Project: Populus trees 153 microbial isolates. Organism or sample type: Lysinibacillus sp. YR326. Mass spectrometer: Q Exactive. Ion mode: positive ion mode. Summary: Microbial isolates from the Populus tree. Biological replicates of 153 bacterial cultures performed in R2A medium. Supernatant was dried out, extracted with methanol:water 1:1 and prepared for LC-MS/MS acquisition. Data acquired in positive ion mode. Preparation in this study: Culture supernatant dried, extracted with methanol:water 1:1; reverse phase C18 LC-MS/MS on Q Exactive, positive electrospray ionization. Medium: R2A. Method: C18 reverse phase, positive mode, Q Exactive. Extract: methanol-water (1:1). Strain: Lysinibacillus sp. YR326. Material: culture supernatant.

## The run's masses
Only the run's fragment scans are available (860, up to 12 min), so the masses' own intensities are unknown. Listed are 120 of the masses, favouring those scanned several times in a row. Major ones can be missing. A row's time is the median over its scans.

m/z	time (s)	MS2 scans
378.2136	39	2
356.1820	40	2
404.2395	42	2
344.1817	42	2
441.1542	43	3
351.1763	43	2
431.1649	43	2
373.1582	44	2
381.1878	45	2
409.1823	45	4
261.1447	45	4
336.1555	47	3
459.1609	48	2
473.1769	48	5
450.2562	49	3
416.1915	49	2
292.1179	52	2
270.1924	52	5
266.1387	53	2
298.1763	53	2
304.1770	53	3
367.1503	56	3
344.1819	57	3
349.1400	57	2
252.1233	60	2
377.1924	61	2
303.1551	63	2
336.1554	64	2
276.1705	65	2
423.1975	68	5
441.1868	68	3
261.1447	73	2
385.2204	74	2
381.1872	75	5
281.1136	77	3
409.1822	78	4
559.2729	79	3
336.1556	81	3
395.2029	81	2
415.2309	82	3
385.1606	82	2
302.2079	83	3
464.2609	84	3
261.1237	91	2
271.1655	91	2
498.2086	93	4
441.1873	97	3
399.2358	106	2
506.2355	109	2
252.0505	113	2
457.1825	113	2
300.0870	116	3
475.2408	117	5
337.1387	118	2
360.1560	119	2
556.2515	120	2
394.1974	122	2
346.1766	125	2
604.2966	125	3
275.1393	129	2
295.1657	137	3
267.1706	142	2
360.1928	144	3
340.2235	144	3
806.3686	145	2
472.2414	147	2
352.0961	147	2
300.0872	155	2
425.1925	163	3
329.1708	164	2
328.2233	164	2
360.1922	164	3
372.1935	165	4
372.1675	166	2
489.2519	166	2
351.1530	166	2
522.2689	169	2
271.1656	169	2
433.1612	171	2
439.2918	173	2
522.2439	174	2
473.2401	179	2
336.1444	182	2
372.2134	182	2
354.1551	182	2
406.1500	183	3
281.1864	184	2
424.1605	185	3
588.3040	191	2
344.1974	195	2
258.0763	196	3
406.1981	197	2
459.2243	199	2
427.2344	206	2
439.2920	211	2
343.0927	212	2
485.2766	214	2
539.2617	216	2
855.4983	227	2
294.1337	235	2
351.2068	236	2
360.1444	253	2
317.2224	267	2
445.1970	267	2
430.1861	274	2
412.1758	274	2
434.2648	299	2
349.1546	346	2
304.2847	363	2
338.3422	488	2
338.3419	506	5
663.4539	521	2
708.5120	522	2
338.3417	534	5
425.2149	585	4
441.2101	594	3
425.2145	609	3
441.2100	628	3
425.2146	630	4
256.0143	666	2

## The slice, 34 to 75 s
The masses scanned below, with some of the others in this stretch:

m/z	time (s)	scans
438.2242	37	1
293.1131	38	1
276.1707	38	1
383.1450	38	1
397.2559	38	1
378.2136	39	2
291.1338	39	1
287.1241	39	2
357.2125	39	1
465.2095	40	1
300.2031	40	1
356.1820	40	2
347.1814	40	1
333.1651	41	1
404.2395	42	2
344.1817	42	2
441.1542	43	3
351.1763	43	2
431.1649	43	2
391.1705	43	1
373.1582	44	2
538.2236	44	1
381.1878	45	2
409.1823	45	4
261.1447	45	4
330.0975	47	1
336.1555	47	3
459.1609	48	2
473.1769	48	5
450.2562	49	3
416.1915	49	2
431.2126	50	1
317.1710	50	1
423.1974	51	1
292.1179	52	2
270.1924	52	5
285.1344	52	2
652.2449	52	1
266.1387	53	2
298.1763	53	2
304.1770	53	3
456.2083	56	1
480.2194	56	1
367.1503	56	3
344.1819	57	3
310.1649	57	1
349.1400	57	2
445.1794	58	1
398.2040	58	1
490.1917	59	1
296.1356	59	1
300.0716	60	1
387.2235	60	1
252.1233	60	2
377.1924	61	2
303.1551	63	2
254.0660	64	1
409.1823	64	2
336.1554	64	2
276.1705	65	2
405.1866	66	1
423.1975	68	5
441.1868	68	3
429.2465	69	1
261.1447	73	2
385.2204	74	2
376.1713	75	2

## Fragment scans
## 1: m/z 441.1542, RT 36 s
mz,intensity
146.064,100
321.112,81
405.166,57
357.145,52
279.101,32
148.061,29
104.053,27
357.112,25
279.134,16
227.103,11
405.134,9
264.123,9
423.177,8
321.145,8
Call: Neutral losses: C6H10O5 to 279.101. Small ions: 148.061 C5H10NO4+.

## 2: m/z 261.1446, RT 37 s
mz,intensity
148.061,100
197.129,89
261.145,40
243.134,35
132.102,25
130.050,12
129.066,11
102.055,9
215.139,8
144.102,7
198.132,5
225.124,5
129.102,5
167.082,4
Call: Composition C11H21N2O5+; not identified further. May be an in-source fragment.
Peak formulas, by exact mass:
  102.055 C4H8NO2+ loss of C7H13NO3
  129.066 C5H9N2O2+ loss of C6H12O3
  129.102 C6H13N2O+ loss of C5H8O4
  130.050 C5H8NO3+ loss of C6H13NO2
  132.102 C6H14NO2+ loss of C5H7NO3
  144.102 C7H14NO2+ loss of C4H7NO3
  148.061 C5H10NO4+ loss of C6H11NO
  167.082 C8H11N2O2+
  197.129 C10H17N2O2+ loss of CH2O2 + H2O
  215.139 C10H19N2O3+ loss of CH2O2
  225.124 C11H17N2O3+ loss of 2 H2O
  243.134 C11H19N2O4+ loss of H2O
  261.145 C11H21N2O5+ precursor

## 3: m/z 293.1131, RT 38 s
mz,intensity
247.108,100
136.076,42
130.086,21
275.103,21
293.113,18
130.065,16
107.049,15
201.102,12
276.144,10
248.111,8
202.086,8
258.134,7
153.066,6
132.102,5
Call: Composition C14H17N2O5+; not identified further. Likely class: Carboxylic acids and derivatives.
Peak formulas, by exact mass:
  107.049 C7H7O+ loss of C7H10N2O4
  130.065 C9H8N+ loss of C5H9NO5
  130.086 C6H12NO2+ loss of C8H5NO3
  136.076 C8H10NO+ loss of C6H7NO4
  153.066 C7H9N2O2+ loss of C7H8O3
  201.102 C12H13N2O+ loss of C2H4O4
  202.086 C12H12NO2+ loss of C2H5NO3
  247.108 C13H15N2O3+ loss of CH2O2
  275.103 C14H15N2O4+ loss of H2O
  293.113 C14H17N2O5+ precursor

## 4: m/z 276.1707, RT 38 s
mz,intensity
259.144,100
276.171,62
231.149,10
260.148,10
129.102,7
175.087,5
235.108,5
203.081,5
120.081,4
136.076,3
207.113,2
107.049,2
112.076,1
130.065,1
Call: Composition C15H22N3O2+; not identified further. Likely class: Carboxylic acids and derivatives.
Peak formulas, by exact mass:
  129.102 C6H13N2O+ loss of C9H9NO
  175.087 C10H11N2O+ loss of C5H11NO
  203.081 C11H11N2O2+ loss of C4H11N
  231.149 C14H19N2O+ loss of CH3NO
  259.144 C15H19N2O2+ loss of NH3
  276.171 C15H22N3O2+ precursor

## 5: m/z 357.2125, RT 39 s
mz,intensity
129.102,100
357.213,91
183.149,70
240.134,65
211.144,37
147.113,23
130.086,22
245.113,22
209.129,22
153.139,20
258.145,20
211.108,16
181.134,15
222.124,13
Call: Likely formula C16H28N4O5 ([M+H]+, ion C16H29N4O5+).
Peak formulas, by exact mass:
  129.102 C6H13N2O+
  130.086 C6H12NO2+
  147.113 C6H15N2O2+
  153.139 C9H17N2+
  181.134 C10H17N2O+ loss of C6H12N2O4
  183.149 C10H19N2O+ loss of C6H10N2O4
  209.129 C11H17N2O2+ loss of C5H12N2O3
  211.108 C10H15N2O3+ loss of C6H14N2O2
  211.144 C11H19N2O2+ loss of C5H10N2O3
  222.124 C11H16N3O2+ loss of C5H13NO3
  240.134 C11H18N3O3+ loss of C5H11NO2
  245.113 C10H17N2O5+ loss of C6H12N2
  258.145 C11H20N3O4+ loss of C5H9NO
  357.213 C16H29N4O5+ precursor

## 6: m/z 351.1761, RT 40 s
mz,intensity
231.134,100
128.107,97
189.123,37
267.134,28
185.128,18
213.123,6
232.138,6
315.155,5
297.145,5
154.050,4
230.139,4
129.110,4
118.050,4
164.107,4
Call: Likely formula C14H26N2O8 ([M+H]+, ion C14H27N2O8+).
Peak formulas, by exact mass:
  128.107 C7H14NO+
  154.050 C7H8NO3+
  185.128 C9H17N2O2+ loss of C5H10O6
  189.123 C8H17N2O3+ loss of C6H10O5
  213.123 C10H17N2O3+ loss of C4H10O5
  230.139 C11H20NO4+ loss of C3H7NO4
  231.134 C10H19N2O4+ loss of C4H8O4
  267.134 C13H19N2O4+
  297.145 C14H21N2O5+ loss of 3 H2O
  315.155 C14H23N2O6+ loss of 2 H2O

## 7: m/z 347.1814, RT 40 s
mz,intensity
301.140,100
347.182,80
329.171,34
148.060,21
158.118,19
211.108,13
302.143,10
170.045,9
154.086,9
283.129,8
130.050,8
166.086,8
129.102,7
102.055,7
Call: Likely formula C15H26N2O7 ([M+H]+, ion C15H27N2O7+).
Peak formulas, by exact mass:
  102.055 C4H8NO2+
  129.102 C6H13N2O+
  130.050 C5H8NO3+
  148.060 C5H10NO4+ loss of C10H17NO3
  154.086 C8H12NO2+ loss of C7H15NO5
  158.118 C8H16NO2+ loss of C7H11NO5
  166.086 C9H12NO2+ loss of C6H15NO5
  170.045 C7H8NO4+ loss of C8H19NO3
  211.108 C10H15N2O3+ loss of C5H12O4
  283.129 C13H19N2O5+
  301.140 C13H21N2O6+ loss of C2H6O
  329.171 C15H25N2O6+ loss of H2O
  347.182 C15H27N2O7+ precursor

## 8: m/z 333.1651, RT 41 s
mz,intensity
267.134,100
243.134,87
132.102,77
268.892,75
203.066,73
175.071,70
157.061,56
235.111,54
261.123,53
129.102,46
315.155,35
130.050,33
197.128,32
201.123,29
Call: Tentative composition C14H25N2O7+. A better scan would help confirm this.
Peak formulas, by exact mass:
  129.102 C6H13N2O+
  130.050 C5H8NO3+
  132.102 C6H14NO2+
  157.061 C6H9N2O3+ loss of C8H16O4
  175.071 C6H11N2O4+ loss of C8H14O3
  197.128 C10H17N2O2+ loss of C4H8O5
  201.123 C9H17N2O3+ loss of C5H8O4
  203.066 C7H11N2O5+ loss of C7H14O2
  243.134 C11H19N2O4+ loss of C3H6O3
  261.123 C14H17N2O3+
  267.134 C13H19N2O4+
  315.155 C14H23N2O6+ loss of H2O

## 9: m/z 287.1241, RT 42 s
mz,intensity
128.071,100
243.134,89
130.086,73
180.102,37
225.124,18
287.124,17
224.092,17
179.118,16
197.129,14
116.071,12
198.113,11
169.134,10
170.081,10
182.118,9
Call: Composition C12H19N2O6+; not identified further.
Peak formulas, by exact mass:
  116.071 C5H10NO2+ loss of C7H9NO4
  128.071 C6H10NO2+ loss of C6H9NO4
  130.086 C6H12NO2+ loss of C6H7NO4
  169.134 C9H17N2O+ loss of C3H2O5
  170.081 C8H12NO3+ loss of C4H7NO3
  179.118 C10H15N2O+ loss of C2H4O5
  180.102 C10H14NO2+ loss of C2H5NO4
  182.118 C10H16NO2+ loss of C2H3NO4
  197.129 C10H17N2O2+ loss of C2H2O4
  198.113 C10H16NO3+ loss of C2H3NO3
  224.092 C11H14NO4+ loss of CH5NO2
  225.124 C11H17N2O3+ loss of CH2O3
  243.134 C11H19N2O4+ loss of CO2
  287.124 C12H19N2O6+ precursor

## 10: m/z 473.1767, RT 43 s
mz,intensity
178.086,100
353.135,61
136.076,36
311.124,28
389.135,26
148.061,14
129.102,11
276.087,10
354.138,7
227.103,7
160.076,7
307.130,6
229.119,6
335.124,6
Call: Likely formula C20H28N2O11 ([M+H]+, ion C20H29N2O11+). Likely class: Carboxylic acids and derivatives.
Peak formulas, by exact mass:
  129.102 C6H13N2O+
  136.076 C8H10NO+
  148.061 C5H10NO4+
  160.076 C10H10NO+
  178.086 C10H12NO2+
  227.103 C10H15N2O4+
  229.119 C10H17N2O4+
  276.087 C14H14NO5+ loss of C6H15NO6
  307.130 C15H19N2O5+ loss of C5H10O6
  311.124 C14H19N2O6+ loss of C6H10O5
  335.124 C16H19N2O6+ loss of C4H10O5
  353.135 C16H21N2O7+ loss of C4H8O4
  389.135 C19H21N2O7+

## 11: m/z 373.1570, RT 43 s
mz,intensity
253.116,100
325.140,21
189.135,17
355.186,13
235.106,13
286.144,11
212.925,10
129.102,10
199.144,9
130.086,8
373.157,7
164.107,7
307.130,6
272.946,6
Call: Comes out with scan 6, and together they fit one molecule, C14H26N2O8, as [M+H]+ there and [M+Na]+ here. From this scan alone: Small ions: 164.107 C10H14NO+, 130.086 C6H12NO2+, 129.102 C6H13N2O+.

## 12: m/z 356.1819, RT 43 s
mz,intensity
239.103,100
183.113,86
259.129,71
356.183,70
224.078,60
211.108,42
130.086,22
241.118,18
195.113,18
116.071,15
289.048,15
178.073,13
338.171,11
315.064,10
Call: Likely formula C16H25N3O6 ([M+H]+, ion C16H26N3O6+).
Peak formulas, by exact mass:
  116.071 C5H10NO2+
  130.086 C6H12NO2+
  183.113 C9H15N2O2+ loss of C7H11NO4
  195.113 C10H15N2O2+ loss of C6H11NO4
  211.108 C10H15N2O3+ loss of C6H11NO3
  239.103 C11H15N2O4+ loss of C5H11NO2
  241.118 C11H17N2O4+ loss of C5H9NO2
  259.129 C11H19N2O5+ loss of C5H7NO
  338.171 C16H24N3O5+ loss of H2O
  356.183 C16H26N3O6+ precursor

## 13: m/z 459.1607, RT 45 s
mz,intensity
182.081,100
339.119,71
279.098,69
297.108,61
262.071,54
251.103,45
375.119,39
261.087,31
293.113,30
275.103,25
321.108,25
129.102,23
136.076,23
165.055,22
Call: Likely formula C19H26N2O11 ([M+H]+, ion C19H27N2O11+).
Peak formulas, by exact mass:
  129.102 C6H13N2O+
  136.076 C8H10NO+
  165.055 C9H9O3+
  182.081 C9H12NO3+
  251.103 C12H15N2O4+
  261.087 C13H13N2O4+ loss of C6H14O7
  262.071 C13H12NO5+ loss of C6H15NO6
  275.103 C14H15N2O4+ loss of C5H12O7
  279.098 C13H15N2O5+ loss of C6H12O6
  293.113 C14H17N2O5+ loss of C5H10O6
  297.108 C13H17N2O6+ loss of C6H10O5
  321.108 C15H17N2O6+ loss of C4H10O5
  339.119 C15H19N2O7+ loss of C4H8O4
  375.119 C18H19N2O7+

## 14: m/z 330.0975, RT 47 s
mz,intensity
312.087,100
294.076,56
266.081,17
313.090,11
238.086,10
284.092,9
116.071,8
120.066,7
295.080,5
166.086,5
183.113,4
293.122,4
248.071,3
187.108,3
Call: Likely formula C17H15NO6 ([M+H]+, ion C17H16NO6+).
Peak formulas, by exact mass:
  116.071 C5H10NO2+
  166.086 C9H12NO2+ loss of C8H4O4
  238.086 C15H12NO2+ loss of C2H4O4
  266.081 C16H12NO3+ loss of CH2O2 + H2O
  284.092 C16H14NO4+ loss of CH2O2
  294.076 C17H12NO4+ loss of 2 H2O
  312.087 C17H14NO5+ loss of H2O

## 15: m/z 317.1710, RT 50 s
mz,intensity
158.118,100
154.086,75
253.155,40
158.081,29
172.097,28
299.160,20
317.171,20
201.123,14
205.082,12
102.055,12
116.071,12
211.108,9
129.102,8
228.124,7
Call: Likely formula C14H24N2O6 ([M+H]+, ion C14H25N2O6+).
Peak formulas, by exact mass:
  102.055 C4H8NO2+
  116.071 C5H10NO2+
  129.102 C6H13N2O+ loss of C8H12O5
  154.086 C8H12NO2+ loss of C6H13NO4
  158.081 C7H12NO3+ loss of C7H13NO3
  158.118 C8H16NO2+ loss of C6H9NO4
  172.097 C8H14NO3+ loss of C6H11NO3
  201.123 C9H17N2O3+ loss of C5H8O3
  205.082 C7H13N2O5+ loss of C7H12O
  211.108 C10H15N2O3+ loss of C4H10O3
  228.124 C11H18NO4+ loss of C3H7NO2
  253.155 C13H21N2O3+ loss of CH2O2 + H2O
  299.160 C14H23N2O5+ loss of H2O
  317.171 C14H25N2O6+ precursor

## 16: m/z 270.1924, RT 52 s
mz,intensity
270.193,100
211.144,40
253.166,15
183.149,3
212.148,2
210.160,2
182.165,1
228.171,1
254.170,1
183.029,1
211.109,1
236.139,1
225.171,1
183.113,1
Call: Likely formula C12H23N5O2 ([M+H]+, ion C12H24N5O2+). Likely class: Carboxylic acids and derivatives.
Candidates for C12H23N5O2 [M+H]+, with the chance of each:
  cyclo(L-Leu-Arg), CC(C)CC1NC(=O)C(CCCNC(=N)N)NC1=O 0.43
  CCC(C)C1NC(=O)C(CCCNC(=N)N)NC1=O (in silico) 0.04
  other 0.53
Peak formulas, by exact mass:
  183.149 C10H19N2O+ loss of C2H5N3O
  210.160 C11H20N3O+ loss of CH4N2O
  211.144 C11H19N2O2+ loss of CH5N3
  253.166 C12H21N4O2+ loss of NH3
  270.193 C12H24N5O2+ precursor

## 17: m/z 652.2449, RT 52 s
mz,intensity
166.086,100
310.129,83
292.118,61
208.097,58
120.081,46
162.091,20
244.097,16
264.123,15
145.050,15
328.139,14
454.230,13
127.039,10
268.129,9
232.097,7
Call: Likely formula C27H41NO17 ([M+H]+, ion C27H42NO17+).
Peak formulas, by exact mass:
  127.039 C6H7O3+
  145.050 C6H9O4+
  162.091 C10H12NO+
  166.086 C9H12NO2+
  208.097 C11H14NO3+
  232.097 C13H14NO3+
  244.097 C14H14NO3+
  264.123 C14H18NO4+
  292.118 C15H18NO5+
  310.129 C15H20NO6+
  328.139 C15H22NO7+
  454.230 C19H36NO11+ loss of C8H6O6

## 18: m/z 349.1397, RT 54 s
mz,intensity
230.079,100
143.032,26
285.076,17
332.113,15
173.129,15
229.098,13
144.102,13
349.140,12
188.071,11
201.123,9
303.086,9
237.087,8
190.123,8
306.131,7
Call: Composition C17H21N2O6+; not identified further.
Peak formulas, by exact mass:
  144.102 C7H14NO2+
  188.071 C11H10NO2+ loss of C6H11NO4
  190.123 C12H16NO+ loss of C5H5NO5
  201.123 C9H17N2O3+ loss of C8H4O3
  229.098 C13H13N2O2+ loss of C4H8O4
  230.079 C10H14O6+•
  237.087 C11H13N2O4+ loss of C6H8O2
  285.076 C16H13O5+
  303.086 C16H15O6+ loss of CH6N2
  332.113 C17H18NO6+ loss of NH3
  349.140 C17H21N2O6+ precursor

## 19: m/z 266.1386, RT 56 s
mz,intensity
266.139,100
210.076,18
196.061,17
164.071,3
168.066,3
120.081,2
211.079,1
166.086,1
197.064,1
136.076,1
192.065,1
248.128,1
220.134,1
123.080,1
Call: Composition C14H20NO4+; not identified further.
Peak formulas, by exact mass:
  136.076 C8H10NO+ loss of C6H10O3
  164.071 C9H10NO2+ loss of C5H10O2
  166.086 C9H12NO2+ loss of C5H8O2
  168.066 C8H10NO3+ loss of C6H10O
  192.065 C10H10NO3+ loss of C4H10O
  196.061 C9H10NO4+ loss of C5H10
  210.076 C10H12NO4+ loss of C4H8
  266.139 C14H20NO4+ precursor

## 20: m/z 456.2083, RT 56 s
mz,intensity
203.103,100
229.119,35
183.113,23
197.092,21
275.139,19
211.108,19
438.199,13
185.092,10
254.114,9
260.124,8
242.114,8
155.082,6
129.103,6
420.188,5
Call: Likely formula C19H29N5O8 ([M+H]+, ion C19H30N5O8+).
Peak formulas, by exact mass:
  129.103 C6H13N2O+
  155.082 C7H11N2O2+
  183.113 C9H15N2O2+
  185.092 C8H13N2O3+
  197.092 C9H13N2O3+
  203.103 C8H15N2O4+
  211.108 C10H15N2O3+
  229.119 C10H17N2O4+
  242.114 C10H16N3O4+
  254.114 C11H16N3O4+
  260.124 C10H18N3O5+ loss of C9H12N2O3
  275.139 C15H19N2O3+ loss of C4H11N3O5
  420.188 C19H26N5O6+ loss of 2 H2O
  438.199 C19H28N5O7+ loss of H2O

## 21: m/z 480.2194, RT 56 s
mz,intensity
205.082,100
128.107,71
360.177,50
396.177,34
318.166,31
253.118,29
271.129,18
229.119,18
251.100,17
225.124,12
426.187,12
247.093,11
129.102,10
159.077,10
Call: Likely formula C19H33N3O11 ([M+H]+, ion C19H34N3O11+).
Peak formulas, by exact mass:
  128.107 C7H14NO+
  129.102 C6H13N2O+
  159.077 C6H11N2O3+
  205.082 C7H13N2O5+
  225.124 C11H17N2O3+
  229.119 C10H17N2O4+
  247.093 C9H15N2O6+
  253.118 C12H17N2O4+
  271.129 C12H19N2O5+
  318.166 C13H24N3O6+ loss of C6H10O5
  360.177 C15H26N3O7+ loss of C4H8O4
  396.177 C18H26N3O7+
  426.187 C19H28N3O8+ loss of 3 H2O

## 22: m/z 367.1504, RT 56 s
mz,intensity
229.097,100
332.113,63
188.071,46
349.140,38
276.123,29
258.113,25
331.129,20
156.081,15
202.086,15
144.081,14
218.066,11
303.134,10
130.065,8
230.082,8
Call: [M+H]+ of C17H22N2O7; probably 1-beta-D-Glucopyranosyl-L-tryptophan, NC(Cc1cn(C2OC(CO)C(O)C(O)C2O)c2ccccc12)C(=O)O or a near isomer.
Peak formulas, by exact mass:
  130.065 C9H8N+
  144.081 C10H10N+
  156.081 C11H10N+
  188.071 C11H10NO2+ loss of C6H13NO5
  202.086 C12H12NO2+ loss of C5H11NO5
  218.066 C8H12NO6+ loss of C9H11NO
  229.097 C13H13N2O2+ loss of C4H10O5
  230.082 C13H12NO3+ loss of C4H11NO4
  258.113 C15H16NO3+ loss of C2H7NO4
  276.123 C15H18NO4+ loss of C2H5NO3
  303.134 C16H19N2O4+ loss of CH2O2 + H2O
  331.129 C17H19N2O5+ loss of 2 H2O
  332.113 C17H18NO6+ loss of H2O + NH3
  349.140 C17H21N2O6+ loss of H2O

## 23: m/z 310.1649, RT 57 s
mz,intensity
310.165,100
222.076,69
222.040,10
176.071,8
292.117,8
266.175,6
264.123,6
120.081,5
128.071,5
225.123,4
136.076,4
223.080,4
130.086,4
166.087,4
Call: Tentative composition C16H24NO5+.
Peak formulas, by exact mass:
  128.071 C6H10NO2+ loss of C10H14O3
  130.086 C6H12NO2+ loss of C10H12O3
  136.076 C8H10NO+ loss of C8H14O4
  166.087 C9H12NO2+ loss of C7H12O3
  176.071 C10H10NO2+ loss of C6H14O3
  222.076 C11H12NO4+ loss of C5H12O
  264.123 C14H18NO4+ loss of C2H6O
  266.175 C15H24NO3+ loss of CO2
  310.165 C16H24NO5+ precursor

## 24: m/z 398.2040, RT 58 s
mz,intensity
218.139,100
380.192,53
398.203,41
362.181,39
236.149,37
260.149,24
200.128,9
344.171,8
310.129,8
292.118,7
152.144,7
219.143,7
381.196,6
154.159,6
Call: Tentative composition C17H28N5O6+.
Peak formulas, by exact mass:
  152.144 C10H18N+
  154.159 C10H20N+
  200.128 C10H18NO3+ loss of C7H10N4O3
  218.139 C10H20NO4+ loss of C7H8N4O2
  236.149 C10H22NO5+ loss of C7H6N4O
  260.149 C12H22NO5+ loss of C5H6N4O
  292.118 C15H18NO5+ loss of C2H10N4O
  362.181 C17H24N5O4+ loss of 2 H2O
  380.192 C17H26N5O5+ loss of H2O
  398.203 C17H28N5O6+ precursor

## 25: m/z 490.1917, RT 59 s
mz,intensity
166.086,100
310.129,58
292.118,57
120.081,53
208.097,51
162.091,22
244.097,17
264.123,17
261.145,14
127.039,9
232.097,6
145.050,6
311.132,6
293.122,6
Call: Likely formula C21H31NO12 ([M+H]+, ion C21H32NO12+). Likely class: Carboxylic acids and derivatives.
Candidates for C21H31NO12 [M+H]+, with the chance of each:
  O=C(O)C(Cc1ccccc1)NCC1(O)OCC(O)C(OC2OC(CO)C(O)C(O)C2O)C1O 0.09
  O=C(O)C(Cc1ccccc1)NC1OC(CO)C(OC2OC(CO)C(O)C(O)C2O)C(O)C1O 0.03
  other 0.88
Peak formulas, by exact mass:
  127.039 C6H7O3+
  145.050 C6H9O4+
  162.091 C10H12NO+
  166.086 C9H12NO2+
  208.097 C11H14NO3+
  232.097 C13H14NO3+
  244.097 C14H14NO3+
  264.123 C14H18NO4+
  292.118 C15H18NO5+ loss of C6H14O7
  310.129 C15H20NO6+ loss of C6H12O6

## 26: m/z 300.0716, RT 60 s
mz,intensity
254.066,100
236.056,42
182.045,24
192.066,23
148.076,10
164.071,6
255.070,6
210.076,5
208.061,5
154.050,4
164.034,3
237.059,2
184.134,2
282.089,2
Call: Likely formula C12H13NO8 ([M+H]+, ion C12H14NO8+). Likely class: Carboxylic acids and derivatives.
Peak formulas, by exact mass:
  148.076 C9H10NO+ loss of C3H4O7
  164.071 C9H10NO2+ loss of C3H4O6
  182.045 C8H8NO4+ loss of C4H6O4
  192.066 C10H10NO3+ loss of C2H4O5
  208.061 C10H10NO4+ loss of C2H4O4
  210.076 C10H12NO4+ loss of C2H2O4
  236.056 C11H10NO5+ loss of CH2O2 + H2O
  254.066 C11H12NO6+ loss of CH2O2

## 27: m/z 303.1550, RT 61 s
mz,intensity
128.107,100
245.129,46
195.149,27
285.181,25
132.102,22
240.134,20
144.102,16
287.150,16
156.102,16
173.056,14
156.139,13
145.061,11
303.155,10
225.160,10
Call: Likely formula C13H22N2O6 ([M+H]+, ion C13H23N2O6+).
Peak formulas, by exact mass:
  128.107 C7H14NO+ loss of C6H9NO5
  132.102 C6H14NO2+ loss of C7H9NO4
  144.102 C7H14NO2+ loss of C6H9NO4
  145.061 C5H9N2O3+ loss of C8H14O3
  156.102 C8H14NO2+ loss of C5H9NO4
  156.139 C9H18NO+ loss of C4H5NO5
  173.056 C6H9N2O4+ loss of C7H14O2
  195.149 C11H19N2O+ loss of C2H4O5
  225.160 C12H21N2O2+ loss of CH2O4
  303.155 C13H23N2O6+ precursor

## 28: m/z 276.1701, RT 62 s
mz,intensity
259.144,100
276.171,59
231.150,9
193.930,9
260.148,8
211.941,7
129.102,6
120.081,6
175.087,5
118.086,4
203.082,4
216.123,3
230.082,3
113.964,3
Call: Composition C15H22N3O2+; not identified further.
Candidates for C15H21N3O2 [M+H]+, with the chance of each:
  3-(4-aminobutyl)-6-benzylpiperazine-2,5-dione, NCCCCC1NC(=O)C(Cc2ccccc2)NC1=O 0.39
  other 0.61
Peak formulas, by exact mass:
  118.086 C5H12NO2+ loss of C10H10N2
  129.102 C6H13N2O+ loss of C9H9NO
  175.087 C10H11N2O+ loss of C5H11NO
  231.150 C14H19N2O+ loss of CH3NO
  259.144 C15H19N2O2+ loss of NH3
  276.171 C15H22N3O2+ precursor

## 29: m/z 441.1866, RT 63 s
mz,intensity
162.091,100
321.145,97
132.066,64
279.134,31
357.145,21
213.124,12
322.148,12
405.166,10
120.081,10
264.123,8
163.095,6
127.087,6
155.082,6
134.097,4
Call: Likely formula C20H28N2O9 ([M+H]+, ion C20H29N2O9+). Likely class: Carboxylic acids and derivatives.
Peak formulas, by exact mass:
  127.087 C6H11N2O+
  132.066 C5H10NO3+
  155.082 C7H11N2O2+
  162.091 C10H12NO+
  213.124 C10H17N2O3+
  264.123 C14H18NO4+ loss of C6H11NO5
  279.134 C14H19N2O4+ loss of C6H10O5
  321.145 C16H21N2O5+ loss of C4H8O4
  357.145 C19H21N2O5+
  405.166 C20H25N2O7+ loss of 2 H2O

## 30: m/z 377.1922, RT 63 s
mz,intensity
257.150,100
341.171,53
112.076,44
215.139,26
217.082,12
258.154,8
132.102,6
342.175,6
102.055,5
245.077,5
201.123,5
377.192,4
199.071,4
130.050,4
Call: Likely formula C16H28N2O8 ([M+H]+, ion C16H29N2O8+).
Peak formulas, by exact mass:
  102.055 C4H8NO2+
  112.076 C6H10NO+
  132.102 C6H14NO2+
  199.071 C8H11N2O4+ loss of C8H18O4
  201.123 C9H17N2O3+ loss of C7H12O5
  215.139 C10H19N2O3+ loss of C6H10O5
  217.082 C8H13N2O5+ loss of C8H16O3
  245.077 C9H13N2O6+ loss of C7H16O2
  257.150 C12H21N2O4+ loss of C4H8O4
  341.171 C16H25N2O6+ loss of 2 H2O
  377.192 C16H29N2O8+ precursor

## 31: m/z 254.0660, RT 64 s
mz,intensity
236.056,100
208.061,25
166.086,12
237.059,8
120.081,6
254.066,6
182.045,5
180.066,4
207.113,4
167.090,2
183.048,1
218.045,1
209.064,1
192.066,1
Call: Likely formula C11H11NO6 ([M+H]+, ion C11H12NO6+).
Peak formulas, by exact mass:
  166.086 C9H12NO2+ loss of C2O4
  180.066 C9H10NO3+ loss of C2H2O3
  182.045 C8H8NO4+ loss of C3H4O2
  208.061 C10H10NO4+ loss of CH2O2
  236.056 C11H10NO5+ loss of H2O
  254.066 C11H12NO6+ precursor

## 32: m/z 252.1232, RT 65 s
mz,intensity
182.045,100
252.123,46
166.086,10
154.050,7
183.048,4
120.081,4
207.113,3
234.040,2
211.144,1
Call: Likely formula C13H17NO4 ([M+H]+, ion C13H18NO4+).
Peak formulas, by exact mass:
  154.050 C7H8NO3+ loss of C6H10O
  166.086 C9H12NO2+ loss of C4H6O2
  182.045 C8H8NO4+ loss of C5H10
  252.123 C13H18NO4+ precursor

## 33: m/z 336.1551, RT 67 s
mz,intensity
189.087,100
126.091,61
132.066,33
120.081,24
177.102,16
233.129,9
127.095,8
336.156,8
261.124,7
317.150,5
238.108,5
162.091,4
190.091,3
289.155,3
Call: Likely formula C16H21N3O5 ([M+H]+, ion C16H22N3O5+). Likely class: Carboxylic acids and derivatives.
Candidates for C16H21N3O5 [M+H]+, with the chance of each:
  NC(Cc1ccccc1)C(=O)NCC(=O)N1CC(O)CC1C(=O)O (in silico) 0.14
  NC(Cc1ccccc1)C(=O)N1CC(O)CC1C(=O)NCC(=O)O (in silico) 0.06
  other 0.80
Peak formulas, by exact mass:
  126.091 C7H12NO+
  132.066 C5H10NO3+
  177.102 C10H13N2O+ loss of C6H9NO4
  189.087 C7H13N2O4+ loss of C9H9NO
  233.129 C13H17N2O2+ loss of C3H5NO3
  238.108 C12H16NO4+ loss of C4H6N2O
  261.124 C14H17N2O3+ loss of C2H5NO2
  336.156 C16H22N3O5+ precursor

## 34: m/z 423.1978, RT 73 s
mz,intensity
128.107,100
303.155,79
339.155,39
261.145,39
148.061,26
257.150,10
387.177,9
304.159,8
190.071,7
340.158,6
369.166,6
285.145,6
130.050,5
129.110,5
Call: Tentatively N-Fructosyl isoleucylglutamate, CCC(C)C(NCC1(O)OCC(O)C(O)C1O)C(=O)NC(CCC(=O)O)C(=O)O or a related isomer (C17H30N2O10, [M+H]+).
Peak formulas, by exact mass:
  128.107 C7H14NO+
  130.050 C5H8NO3+
  148.061 C5H10NO4+
  190.071 C7H12NO5+
  257.150 C12H21N2O4+ loss of C5H10O6
  261.145 C11H21N2O5+ loss of C6H10O5
  285.145 C13H21N2O5+ loss of C4H10O5
  303.155 C13H23N2O6+ loss of C4H8O4
  339.155 C16H23N2O6+
  369.166 C17H25N2O7+ loss of 3 H2O
  387.177 C17H27N2O8+ loss of 2 H2O

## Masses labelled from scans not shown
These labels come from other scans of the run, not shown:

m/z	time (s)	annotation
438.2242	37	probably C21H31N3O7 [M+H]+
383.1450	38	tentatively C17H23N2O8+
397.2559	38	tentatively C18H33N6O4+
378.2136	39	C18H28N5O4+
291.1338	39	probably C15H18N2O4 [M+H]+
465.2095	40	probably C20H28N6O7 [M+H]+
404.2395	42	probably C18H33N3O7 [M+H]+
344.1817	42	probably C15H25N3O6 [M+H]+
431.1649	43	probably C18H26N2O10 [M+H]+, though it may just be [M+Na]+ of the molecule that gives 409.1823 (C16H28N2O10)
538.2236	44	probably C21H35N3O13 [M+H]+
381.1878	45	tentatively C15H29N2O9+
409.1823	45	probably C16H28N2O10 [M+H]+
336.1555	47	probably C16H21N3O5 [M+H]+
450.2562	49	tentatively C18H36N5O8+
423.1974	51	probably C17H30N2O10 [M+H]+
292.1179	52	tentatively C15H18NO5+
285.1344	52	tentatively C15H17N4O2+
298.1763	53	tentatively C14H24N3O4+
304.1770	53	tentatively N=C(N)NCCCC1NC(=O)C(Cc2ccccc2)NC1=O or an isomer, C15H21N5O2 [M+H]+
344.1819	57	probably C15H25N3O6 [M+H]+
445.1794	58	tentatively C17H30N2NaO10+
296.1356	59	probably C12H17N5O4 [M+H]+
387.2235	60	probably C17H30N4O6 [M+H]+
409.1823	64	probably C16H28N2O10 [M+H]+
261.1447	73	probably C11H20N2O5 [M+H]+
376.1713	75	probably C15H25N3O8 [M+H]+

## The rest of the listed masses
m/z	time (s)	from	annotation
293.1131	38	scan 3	C14H17N2O5+
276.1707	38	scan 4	C15H22N3O2+
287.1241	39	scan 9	C12H19N2O6+
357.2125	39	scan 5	probably C16H28N4O5 [M+H]+
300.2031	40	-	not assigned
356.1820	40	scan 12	probably C16H25N3O6 [M+H]+
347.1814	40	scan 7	probably C15H26N2O7 [M+H]+
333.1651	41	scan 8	tentatively C14H25N2O7+
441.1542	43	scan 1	not assigned
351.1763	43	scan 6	probably C14H26N2O8 [M+H]+
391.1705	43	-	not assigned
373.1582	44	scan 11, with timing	probably [M+Na]+ of the molecule that gives 351.1763 (C14H26N2O8)
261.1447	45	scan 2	C11H21N2O5+
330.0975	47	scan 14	probably C17H15NO6 [M+H]+
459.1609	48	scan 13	probably C19H26N2O11 [M+H]+
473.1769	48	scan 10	probably C20H28N2O11 [M+H]+
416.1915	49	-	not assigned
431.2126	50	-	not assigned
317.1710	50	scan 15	probably C14H24N2O6 [M+H]+
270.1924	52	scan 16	probably C12H23N5O2 [M+H]+
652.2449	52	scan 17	probably C27H41NO17 [M+H]+
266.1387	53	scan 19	C14H20NO4+
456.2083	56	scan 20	probably C19H29N5O8 [M+H]+
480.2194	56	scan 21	probably C19H33N3O11 [M+H]+
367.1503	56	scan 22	likely 1-beta-D-Glucopyranosyl-L-tryptophan or an isomer, C17H22N2O7 [M+H]+
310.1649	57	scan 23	tentatively C16H24NO5+
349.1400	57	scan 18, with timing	probably [M+H-H2O]+ of the molecule that gives 367.1503 (likely 1-beta-D-Glucopyranosyl-L-tryptophan or an isomer)
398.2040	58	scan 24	tentatively C17H28N5O6+
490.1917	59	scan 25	probably C21H31NO12 [M+H]+
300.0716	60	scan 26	probably C12H13NO8 [M+H]+
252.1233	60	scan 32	probably C13H17NO4 [M+H]+
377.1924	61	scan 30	probably C16H28N2O8 [M+H]+
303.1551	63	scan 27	probably C13H22N2O6 [M+H]+
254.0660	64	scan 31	probably C11H11NO6 [M+H]+
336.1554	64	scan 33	probably C16H21N3O5 [M+H]+
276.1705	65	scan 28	C15H22N3O2+
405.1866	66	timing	probably [M+H-H2O]+ of the molecule that gives 423.1975 (tentatively N-Fructosyl isoleucylglutamate or an isomer)
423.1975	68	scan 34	tentatively N-Fructosyl isoleucylglutamate or an isomer, C17H30N2O10 [M+H]+
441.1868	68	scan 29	probably C20H28N2O9 [M+H]+
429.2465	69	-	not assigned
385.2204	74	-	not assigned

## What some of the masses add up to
- At 43 s, 2 masses probably come from one molecule, C14H26N2O8: 351.1763 [M+H]+ and 373.1582 [M+Na]+.
- At 56 s, 2 masses probably come from one molecule, likely 1-beta-D-Glucopyranosyl-L-tryptophan or an isomer (C17H22N2O7): 367.1503 [M+H]+ and 349.1400 [M+H-H2O]+.
- At 68 s, 2 masses probably come from one molecule, tentatively N-Fructosyl isoleucylglutamate or an isomer (C17H30N2O10): 423.1975 [M+H]+ and 405.1866 [M+H-H2O]+.